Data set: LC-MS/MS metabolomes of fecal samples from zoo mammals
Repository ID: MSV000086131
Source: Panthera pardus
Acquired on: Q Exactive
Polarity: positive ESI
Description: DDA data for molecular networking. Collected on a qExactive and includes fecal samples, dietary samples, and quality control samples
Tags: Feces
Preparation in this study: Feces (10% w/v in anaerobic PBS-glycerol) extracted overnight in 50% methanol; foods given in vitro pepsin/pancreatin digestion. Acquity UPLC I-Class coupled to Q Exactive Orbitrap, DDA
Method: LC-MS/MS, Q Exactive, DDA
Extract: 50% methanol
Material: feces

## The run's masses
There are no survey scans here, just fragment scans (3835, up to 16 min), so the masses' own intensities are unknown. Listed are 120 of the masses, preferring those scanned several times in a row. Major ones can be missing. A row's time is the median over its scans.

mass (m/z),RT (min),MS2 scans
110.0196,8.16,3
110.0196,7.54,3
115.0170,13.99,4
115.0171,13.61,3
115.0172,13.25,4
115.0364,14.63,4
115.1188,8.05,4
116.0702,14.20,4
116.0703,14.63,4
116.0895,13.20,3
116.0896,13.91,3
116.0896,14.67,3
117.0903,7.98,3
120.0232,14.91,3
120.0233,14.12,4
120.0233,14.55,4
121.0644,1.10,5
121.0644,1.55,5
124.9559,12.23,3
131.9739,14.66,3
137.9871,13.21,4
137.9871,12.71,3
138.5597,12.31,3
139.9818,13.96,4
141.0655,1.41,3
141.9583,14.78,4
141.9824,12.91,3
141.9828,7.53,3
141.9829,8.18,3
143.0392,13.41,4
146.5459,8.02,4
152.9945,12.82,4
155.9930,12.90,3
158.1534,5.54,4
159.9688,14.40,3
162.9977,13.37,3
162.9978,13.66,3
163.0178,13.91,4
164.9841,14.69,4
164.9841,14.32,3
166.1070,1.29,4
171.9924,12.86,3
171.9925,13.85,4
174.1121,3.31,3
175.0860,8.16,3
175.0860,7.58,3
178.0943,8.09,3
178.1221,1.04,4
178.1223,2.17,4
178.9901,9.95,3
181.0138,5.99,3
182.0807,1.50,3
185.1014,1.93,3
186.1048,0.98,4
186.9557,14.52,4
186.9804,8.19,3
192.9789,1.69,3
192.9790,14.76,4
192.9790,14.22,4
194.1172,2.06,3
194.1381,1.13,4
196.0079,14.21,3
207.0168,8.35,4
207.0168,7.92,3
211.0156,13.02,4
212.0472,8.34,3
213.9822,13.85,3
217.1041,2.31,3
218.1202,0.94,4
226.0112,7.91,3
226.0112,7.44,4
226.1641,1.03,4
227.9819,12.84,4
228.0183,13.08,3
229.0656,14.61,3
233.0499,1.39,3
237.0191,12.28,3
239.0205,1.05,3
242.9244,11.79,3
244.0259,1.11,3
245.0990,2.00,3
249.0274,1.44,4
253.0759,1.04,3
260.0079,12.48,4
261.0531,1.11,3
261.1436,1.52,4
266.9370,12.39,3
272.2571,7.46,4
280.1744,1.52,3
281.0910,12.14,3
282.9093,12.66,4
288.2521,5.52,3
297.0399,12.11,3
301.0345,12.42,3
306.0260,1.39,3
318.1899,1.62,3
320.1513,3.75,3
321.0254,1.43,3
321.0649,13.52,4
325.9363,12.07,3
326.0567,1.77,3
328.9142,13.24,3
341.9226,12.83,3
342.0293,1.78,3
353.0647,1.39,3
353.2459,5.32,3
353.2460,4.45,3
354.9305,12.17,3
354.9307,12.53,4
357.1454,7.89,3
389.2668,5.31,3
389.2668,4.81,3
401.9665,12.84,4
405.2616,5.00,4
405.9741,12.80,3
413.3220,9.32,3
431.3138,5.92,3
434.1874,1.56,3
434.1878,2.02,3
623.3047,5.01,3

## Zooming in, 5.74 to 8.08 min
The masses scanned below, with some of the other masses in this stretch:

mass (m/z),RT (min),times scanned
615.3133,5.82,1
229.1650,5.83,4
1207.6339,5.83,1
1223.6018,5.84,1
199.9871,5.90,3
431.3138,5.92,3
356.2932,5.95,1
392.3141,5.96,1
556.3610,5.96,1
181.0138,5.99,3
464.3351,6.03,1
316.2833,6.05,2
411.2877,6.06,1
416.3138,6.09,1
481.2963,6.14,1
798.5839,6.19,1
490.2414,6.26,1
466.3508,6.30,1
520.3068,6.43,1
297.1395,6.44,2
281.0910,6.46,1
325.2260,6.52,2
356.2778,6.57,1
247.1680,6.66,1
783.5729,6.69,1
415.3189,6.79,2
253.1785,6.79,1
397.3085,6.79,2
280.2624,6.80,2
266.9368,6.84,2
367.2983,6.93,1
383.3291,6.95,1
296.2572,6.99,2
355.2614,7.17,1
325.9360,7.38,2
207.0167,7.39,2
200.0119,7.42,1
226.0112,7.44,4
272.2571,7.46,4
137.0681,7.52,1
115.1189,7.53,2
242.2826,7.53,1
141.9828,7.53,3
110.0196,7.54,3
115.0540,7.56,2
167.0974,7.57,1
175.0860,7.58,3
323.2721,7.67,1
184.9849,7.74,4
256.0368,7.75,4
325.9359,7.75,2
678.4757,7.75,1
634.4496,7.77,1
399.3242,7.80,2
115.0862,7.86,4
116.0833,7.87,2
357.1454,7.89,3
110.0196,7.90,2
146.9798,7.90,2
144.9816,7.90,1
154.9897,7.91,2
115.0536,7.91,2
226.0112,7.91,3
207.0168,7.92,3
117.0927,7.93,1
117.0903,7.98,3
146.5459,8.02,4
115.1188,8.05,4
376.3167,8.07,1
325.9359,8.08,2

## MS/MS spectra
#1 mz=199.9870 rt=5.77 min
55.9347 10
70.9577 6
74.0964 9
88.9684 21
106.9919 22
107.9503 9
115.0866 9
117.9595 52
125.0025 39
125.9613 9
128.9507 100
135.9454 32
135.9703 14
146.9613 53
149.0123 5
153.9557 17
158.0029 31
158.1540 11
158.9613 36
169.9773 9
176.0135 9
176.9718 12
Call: Reads as iron adduct ion (FeC5H8N2O3+). Estimated probability 0.95.

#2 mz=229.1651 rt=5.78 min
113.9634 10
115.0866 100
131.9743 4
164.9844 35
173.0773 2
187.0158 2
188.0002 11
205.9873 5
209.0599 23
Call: Ion formula C10H21N4O2+; adduct and structure open. This scan alone may not settle the call. Estimated probability 0.97.

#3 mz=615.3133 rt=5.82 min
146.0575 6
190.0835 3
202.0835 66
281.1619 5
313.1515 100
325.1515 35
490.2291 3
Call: Assigned ions: 281.1619 C16H22N2NaO+, 202.0835 C10H13NNaO2+, 146.0575 C7H9NNaO+. [M+Na]+ of C33H44N4O6, probably Urobilinogen, CCC1=C(C)C(Cc2[nH]c(Cc3[nH]c(CC4NC(=O)C(C)=C4CC)c(C)c3CCC(=O)O)c(CCC(=O)O)c2C)NC1=O. Estimated probability 0.74. Likely class: Tetrapyrroles and derivatives.
Chance of each structure for C33H44N4O6 [M+Na]+: Urobilinogen, CCC1=C(C)C(Cc2[nH]c(Cc3[nH]c(CC4NC(=O)C(C)=C4CC)c(C)c3CCC(=O)O)c(CCC(=O)O)c2C)NC1=O (0.74); CCC1=C(C)C(Cc2[nH]c(Cc3[nH]c(CC4NC(=O)C(CC)=C4C)c(C)c3CCC(=O)O)c(CCC(=O)O)c2C)NC1=O (0.08); something else (0.18)

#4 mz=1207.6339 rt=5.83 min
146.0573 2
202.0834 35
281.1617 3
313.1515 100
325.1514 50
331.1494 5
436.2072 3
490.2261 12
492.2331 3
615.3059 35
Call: Elutes with scan 3, and the two masses fit one molecule, C33H44N4O6, as [M+Na]+ there and [2M+Na]+ here. So this ion is probably C66H88N8NaO12+.

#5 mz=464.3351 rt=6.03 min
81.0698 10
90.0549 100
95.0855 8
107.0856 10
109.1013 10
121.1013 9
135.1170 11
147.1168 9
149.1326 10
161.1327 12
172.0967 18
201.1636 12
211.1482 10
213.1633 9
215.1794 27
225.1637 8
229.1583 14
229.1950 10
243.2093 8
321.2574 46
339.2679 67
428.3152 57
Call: Precursor loses 2 H2O to 428.3152. Peaks explained: 428.3152 C27H42NO3+, 339.2679 C24H35O+, 321.2574 C24H33+, 215.1794 C16H23+, 172.0967 C8H14NO3+, 90.0549 C3H8NO2+. Likely Ala-DCA, CC(NC(=O)CCC(C)C1CCC2C3CCC4CC(O)CCC4(C)C3CC(O)C12C)C(=O)O or a close isomer (C27H45NO5, [M+H]+). Estimated probability 0.89. Likely class: Steroids and steroid derivatives.

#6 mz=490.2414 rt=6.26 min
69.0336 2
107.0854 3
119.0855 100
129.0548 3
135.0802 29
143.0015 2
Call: Tentative formulas, best first: C26H36NO8+, score 0.75. Under C26H36NO8+: assigned product ions: 135.0802 C9H11O+, 119.0855 C9H11+.

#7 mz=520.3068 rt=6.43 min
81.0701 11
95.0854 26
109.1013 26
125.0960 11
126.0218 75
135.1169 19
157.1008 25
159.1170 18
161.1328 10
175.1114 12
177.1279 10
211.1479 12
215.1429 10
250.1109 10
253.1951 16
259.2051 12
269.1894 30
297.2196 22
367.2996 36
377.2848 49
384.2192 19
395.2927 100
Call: Tentative formulas, best first: C29H46NO5S+, score 0.82. Under C29H46NO5S+: assigned product ions: 395.2927 C27H39O2+, 377.2848 C27H37O+, 367.2996 C26H39O+, 126.0218 C2H8NO3S+. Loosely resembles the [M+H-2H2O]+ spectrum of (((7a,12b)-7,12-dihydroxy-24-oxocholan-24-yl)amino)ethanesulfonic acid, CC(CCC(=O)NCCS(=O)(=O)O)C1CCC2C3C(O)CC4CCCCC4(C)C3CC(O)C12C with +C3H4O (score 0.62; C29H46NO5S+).

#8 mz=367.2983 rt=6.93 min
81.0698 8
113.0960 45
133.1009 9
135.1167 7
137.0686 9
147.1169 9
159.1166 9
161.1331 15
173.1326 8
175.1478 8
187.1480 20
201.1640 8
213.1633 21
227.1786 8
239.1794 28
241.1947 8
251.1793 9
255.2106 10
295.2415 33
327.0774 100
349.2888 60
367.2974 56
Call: Precursor loses H2O to 349.2888. Assigned ions: 349.2888 C26H37+, 295.2415 C22H31+, 113.0960 C7H13O+. Ion formula C26H39O+; adduct and structure open. Estimated probability 0.96. Likely class: Steroids and steroid derivatives.

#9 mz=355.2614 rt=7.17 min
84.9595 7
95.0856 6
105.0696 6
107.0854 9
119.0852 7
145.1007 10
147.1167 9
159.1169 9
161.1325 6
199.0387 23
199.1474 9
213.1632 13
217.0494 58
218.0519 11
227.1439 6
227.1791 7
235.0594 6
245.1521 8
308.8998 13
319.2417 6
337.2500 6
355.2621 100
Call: Precursor loses 2 H2O to 319.2417. Assigned ions: 213.1632 C16H21+, 199.1474 C15H19+, 145.1007 C11H13+. Likely formula C24H38O4 ([M+H-2H2O]+, ion C24H35O2+).

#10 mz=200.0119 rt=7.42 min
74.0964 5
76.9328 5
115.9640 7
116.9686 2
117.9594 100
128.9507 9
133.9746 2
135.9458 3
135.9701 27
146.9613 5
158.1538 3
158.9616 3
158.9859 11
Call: Tentative formulas, best first: C6H6N3O3S+, score 0.23.

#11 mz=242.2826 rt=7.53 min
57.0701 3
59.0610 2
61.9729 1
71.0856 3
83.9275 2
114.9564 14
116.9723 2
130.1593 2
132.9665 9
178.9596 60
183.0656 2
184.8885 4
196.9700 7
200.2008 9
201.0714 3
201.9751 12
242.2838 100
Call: Low-mass fragments fit 71.0856 C5H11+, 57.0701 C4H9+.

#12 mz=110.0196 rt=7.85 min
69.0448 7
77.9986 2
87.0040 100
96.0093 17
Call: Likely inorganic or metal-containing ion. This scan alone may not settle the call. Estimated probability 0.90.

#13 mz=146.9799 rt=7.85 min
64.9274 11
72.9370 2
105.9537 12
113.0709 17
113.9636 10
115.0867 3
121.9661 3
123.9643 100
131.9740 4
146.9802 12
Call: Likely inorganic or metal-containing ion. Estimated probability 0.80.

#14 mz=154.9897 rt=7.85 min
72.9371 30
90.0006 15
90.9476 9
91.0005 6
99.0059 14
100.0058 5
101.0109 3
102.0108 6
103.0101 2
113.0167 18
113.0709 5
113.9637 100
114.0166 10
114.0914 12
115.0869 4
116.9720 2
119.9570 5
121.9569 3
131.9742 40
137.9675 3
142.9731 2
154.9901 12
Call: Reads as iron adduct ion (FeC4H7N2O+). Estimated probability 0.91.

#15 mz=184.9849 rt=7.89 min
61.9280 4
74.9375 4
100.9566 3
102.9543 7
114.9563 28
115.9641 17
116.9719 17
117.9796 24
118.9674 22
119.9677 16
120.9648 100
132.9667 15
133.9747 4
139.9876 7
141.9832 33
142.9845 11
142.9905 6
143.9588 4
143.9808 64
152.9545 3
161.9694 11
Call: Likely inorganic or metal-containing ion. Estimated probability 0.80.

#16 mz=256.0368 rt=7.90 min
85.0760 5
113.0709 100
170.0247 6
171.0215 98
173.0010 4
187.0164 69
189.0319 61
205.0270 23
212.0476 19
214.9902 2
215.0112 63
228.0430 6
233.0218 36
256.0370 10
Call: Precursor loses CO2 to 212.0476. Low-mass fragments fit 113.0709 C5H9N2O+.

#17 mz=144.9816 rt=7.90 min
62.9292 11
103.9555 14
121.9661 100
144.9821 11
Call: Likely inorganic or metal-containing ion. Estimated probability 0.80.

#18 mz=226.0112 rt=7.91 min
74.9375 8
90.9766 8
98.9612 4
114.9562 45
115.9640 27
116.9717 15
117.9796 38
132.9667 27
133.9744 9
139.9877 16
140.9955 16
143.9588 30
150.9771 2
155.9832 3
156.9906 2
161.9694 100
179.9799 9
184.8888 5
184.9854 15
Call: Likely inorganic or metal-containing ion. Estimated probability 0.80.

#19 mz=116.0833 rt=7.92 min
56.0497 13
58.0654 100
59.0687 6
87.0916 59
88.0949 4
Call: Low-mass fragments fit 58.0654 C3H8N+, 56.0497 C3H6N+.

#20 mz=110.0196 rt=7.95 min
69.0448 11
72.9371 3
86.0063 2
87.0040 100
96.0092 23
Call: Likely inorganic or metal-containing ion. This scan alone may not settle the call. Estimated probability 0.90.

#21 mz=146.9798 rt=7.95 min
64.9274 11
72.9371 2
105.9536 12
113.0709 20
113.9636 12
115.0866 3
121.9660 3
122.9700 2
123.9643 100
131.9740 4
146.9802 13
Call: Likely inorganic or metal-containing ion. Estimated probability 0.80.

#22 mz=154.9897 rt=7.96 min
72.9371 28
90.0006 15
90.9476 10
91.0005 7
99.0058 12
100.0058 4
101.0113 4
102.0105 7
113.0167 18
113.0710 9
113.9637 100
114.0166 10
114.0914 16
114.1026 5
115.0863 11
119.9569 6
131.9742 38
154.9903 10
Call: Reads as iron adduct ion (FeC4H7N2O+). Estimated probability 0.91.

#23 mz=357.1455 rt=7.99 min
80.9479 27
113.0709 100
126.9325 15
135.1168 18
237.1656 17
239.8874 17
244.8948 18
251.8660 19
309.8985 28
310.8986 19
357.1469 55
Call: Low-mass fragments fit 135.1168 C10H15+, 113.0709 C5H9N2O+.

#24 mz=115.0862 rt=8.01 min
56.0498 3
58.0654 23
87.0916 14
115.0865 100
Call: Precursor loses CO to 87.0916. Assigned product ions: 87.0916 C4H11N2+, 58.0654 C3H8N+, 56.0498 C3H6N+. Likely formula C5H10N2O ([M+H]+, ion C5H11N2O+). Estimated probability 0.90.
Chance of each structure for C5H10N2O [M+H]+: 1,3-Dimethyl-2-imidazolidinone, CN1CCN(C)C1=O (0.34); 1-methylpiperazin-2-one, CN1CCNCC1=O (0.07); something else (0.59)

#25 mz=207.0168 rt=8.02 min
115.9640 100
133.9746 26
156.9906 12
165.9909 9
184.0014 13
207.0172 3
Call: Likely inorganic or metal-containing ion. Estimated probability 0.80.

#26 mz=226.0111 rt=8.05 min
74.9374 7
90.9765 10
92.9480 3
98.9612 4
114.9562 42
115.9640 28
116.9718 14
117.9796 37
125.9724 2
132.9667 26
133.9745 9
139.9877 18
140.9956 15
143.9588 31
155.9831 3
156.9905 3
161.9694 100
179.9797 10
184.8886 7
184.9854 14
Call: Likely inorganic or metal-containing ion. Estimated probability 0.80.

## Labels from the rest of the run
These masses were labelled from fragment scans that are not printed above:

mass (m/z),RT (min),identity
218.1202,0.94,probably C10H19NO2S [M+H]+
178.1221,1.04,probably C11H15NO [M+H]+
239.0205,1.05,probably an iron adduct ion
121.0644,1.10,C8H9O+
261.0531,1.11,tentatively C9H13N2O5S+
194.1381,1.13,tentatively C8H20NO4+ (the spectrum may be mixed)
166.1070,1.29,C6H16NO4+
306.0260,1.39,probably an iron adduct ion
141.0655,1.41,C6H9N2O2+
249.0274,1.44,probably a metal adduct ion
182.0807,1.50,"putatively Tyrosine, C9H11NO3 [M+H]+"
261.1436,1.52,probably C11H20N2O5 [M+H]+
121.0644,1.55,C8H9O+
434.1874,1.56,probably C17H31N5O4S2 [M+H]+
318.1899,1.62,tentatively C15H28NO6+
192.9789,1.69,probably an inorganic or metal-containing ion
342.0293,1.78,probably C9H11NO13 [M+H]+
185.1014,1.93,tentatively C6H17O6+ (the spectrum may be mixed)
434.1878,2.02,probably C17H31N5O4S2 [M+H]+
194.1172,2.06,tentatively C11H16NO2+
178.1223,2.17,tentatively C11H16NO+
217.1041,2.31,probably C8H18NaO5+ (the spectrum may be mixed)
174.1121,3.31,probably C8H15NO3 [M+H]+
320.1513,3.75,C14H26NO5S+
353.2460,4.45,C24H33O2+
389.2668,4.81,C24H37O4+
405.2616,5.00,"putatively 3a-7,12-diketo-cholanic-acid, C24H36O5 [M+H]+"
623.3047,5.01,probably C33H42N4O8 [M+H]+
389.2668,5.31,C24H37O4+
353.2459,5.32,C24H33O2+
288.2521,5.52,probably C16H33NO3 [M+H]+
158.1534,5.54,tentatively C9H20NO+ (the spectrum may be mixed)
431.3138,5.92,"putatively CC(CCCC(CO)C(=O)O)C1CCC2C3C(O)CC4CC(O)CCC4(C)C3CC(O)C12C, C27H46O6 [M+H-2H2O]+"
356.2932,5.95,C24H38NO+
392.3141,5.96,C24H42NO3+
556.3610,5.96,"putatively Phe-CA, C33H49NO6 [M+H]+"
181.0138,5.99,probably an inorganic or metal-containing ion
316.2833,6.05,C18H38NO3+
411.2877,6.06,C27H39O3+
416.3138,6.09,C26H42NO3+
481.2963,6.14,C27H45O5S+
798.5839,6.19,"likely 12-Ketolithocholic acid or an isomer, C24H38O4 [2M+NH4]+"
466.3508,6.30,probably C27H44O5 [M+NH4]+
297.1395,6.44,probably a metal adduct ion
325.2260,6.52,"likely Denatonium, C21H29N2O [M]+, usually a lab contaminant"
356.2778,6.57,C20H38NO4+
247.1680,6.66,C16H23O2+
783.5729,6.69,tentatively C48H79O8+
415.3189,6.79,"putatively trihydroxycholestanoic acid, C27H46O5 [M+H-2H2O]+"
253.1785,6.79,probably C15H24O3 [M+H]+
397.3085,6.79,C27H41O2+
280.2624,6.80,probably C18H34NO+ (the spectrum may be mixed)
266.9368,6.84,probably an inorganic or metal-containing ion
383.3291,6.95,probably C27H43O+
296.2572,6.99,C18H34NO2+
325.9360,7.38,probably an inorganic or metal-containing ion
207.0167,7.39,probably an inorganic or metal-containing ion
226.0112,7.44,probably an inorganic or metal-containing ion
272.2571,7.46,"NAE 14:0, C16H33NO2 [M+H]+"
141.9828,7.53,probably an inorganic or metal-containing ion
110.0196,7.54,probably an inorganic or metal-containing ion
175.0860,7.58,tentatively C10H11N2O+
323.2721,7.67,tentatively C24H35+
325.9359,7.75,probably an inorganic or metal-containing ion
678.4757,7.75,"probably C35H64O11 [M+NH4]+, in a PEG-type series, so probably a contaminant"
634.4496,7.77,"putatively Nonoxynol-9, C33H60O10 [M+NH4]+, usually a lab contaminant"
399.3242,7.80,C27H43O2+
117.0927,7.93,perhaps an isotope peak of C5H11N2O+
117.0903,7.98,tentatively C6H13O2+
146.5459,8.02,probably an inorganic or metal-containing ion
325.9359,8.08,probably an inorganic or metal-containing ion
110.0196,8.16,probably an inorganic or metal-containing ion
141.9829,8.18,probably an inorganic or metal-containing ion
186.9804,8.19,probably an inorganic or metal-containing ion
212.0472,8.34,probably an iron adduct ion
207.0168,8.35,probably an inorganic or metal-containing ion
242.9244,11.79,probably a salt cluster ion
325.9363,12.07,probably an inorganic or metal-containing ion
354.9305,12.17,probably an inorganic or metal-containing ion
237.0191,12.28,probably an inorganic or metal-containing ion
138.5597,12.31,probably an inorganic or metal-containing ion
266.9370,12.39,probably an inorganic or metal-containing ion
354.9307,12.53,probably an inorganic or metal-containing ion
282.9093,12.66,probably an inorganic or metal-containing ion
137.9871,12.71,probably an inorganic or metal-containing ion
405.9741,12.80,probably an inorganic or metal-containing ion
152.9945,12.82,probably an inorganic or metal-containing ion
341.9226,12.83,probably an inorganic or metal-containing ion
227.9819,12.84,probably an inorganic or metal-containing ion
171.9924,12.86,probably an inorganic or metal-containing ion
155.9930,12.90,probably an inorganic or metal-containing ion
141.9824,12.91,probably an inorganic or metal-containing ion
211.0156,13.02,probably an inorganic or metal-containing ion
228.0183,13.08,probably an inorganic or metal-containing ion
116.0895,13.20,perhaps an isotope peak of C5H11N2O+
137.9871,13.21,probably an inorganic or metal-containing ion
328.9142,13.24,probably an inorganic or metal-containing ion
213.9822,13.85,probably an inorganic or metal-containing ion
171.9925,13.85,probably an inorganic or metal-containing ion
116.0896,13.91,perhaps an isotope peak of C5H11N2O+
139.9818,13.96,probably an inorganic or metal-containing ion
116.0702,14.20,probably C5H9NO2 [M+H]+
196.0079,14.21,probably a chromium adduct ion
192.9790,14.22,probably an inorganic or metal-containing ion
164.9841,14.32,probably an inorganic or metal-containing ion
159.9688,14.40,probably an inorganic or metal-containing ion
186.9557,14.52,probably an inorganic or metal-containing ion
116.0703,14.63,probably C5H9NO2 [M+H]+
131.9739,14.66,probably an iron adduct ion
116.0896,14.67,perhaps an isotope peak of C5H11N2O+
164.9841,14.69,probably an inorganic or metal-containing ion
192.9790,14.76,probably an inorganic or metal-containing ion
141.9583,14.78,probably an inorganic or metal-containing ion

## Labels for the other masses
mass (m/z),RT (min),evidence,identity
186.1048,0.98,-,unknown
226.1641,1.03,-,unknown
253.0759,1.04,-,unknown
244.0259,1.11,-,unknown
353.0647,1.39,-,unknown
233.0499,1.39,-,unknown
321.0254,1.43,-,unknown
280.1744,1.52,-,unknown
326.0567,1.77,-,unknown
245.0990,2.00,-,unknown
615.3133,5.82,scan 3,"likely Urobilinogen, C33H44N4O6 [M+Na]+"
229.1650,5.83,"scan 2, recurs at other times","probably C10H21N4O2+ (perhaps background, or a peak's tail)"
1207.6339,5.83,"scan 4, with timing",probably [2M+Na]+ of the molecule that gives 615.3133 (likely Urobilinogen)
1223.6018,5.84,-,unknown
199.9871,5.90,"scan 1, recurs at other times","probably an iron adduct ion (perhaps background, or a peak's tail)"
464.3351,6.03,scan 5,"likely Ala-DCA or an isomer, C27H45NO5 [M+H]+"
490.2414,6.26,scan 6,unknown
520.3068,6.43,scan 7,unknown
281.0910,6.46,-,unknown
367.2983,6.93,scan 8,C26H39O+
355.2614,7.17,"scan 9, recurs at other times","probably C24H38O4 [M+H-2H2O]+ (perhaps background, or a peak's tail)"
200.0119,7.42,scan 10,unknown
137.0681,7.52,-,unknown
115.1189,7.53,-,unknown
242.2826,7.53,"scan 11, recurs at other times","unknown (perhaps background, or a peak's tail)"
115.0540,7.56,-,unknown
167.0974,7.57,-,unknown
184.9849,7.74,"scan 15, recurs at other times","probably an inorganic or metal-containing ion (perhaps background, or a peak's tail)"
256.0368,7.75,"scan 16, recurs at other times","unknown (perhaps background, or a peak's tail)"
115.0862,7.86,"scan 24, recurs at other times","probably C5H10N2O [M+H]+ (perhaps background, or a peak's tail)"
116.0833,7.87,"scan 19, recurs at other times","unknown (perhaps background, or a peak's tail)"
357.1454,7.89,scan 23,unknown
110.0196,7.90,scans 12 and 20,probably an inorganic or metal-containing ion
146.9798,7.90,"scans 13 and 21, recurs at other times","probably an inorganic or metal-containing ion (perhaps background, or a peak's tail)"
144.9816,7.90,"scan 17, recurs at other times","probably an inorganic or metal-containing ion (perhaps background, or a peak's tail)"
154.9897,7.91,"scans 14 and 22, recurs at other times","probably an iron adduct ion (perhaps background, or a peak's tail)"
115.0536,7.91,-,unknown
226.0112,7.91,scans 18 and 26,probably an inorganic or metal-containing ion
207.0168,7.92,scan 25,probably an inorganic or metal-containing ion
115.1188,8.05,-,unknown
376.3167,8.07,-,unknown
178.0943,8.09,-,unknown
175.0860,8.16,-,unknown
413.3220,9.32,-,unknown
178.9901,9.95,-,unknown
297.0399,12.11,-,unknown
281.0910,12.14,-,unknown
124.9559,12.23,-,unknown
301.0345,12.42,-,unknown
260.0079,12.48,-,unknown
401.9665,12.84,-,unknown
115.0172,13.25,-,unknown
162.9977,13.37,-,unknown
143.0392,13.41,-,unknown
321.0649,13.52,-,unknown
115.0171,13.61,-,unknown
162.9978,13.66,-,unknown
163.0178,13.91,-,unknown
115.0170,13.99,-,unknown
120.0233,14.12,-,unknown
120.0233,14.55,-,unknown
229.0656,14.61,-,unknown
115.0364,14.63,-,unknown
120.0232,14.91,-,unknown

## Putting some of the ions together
- At 5.82 min, 2 masses probably come from one molecule, likely Urobilinogen (C33H44N4O6): 615.3133 [M+Na]+ and 1207.6339 [2M+Na]+.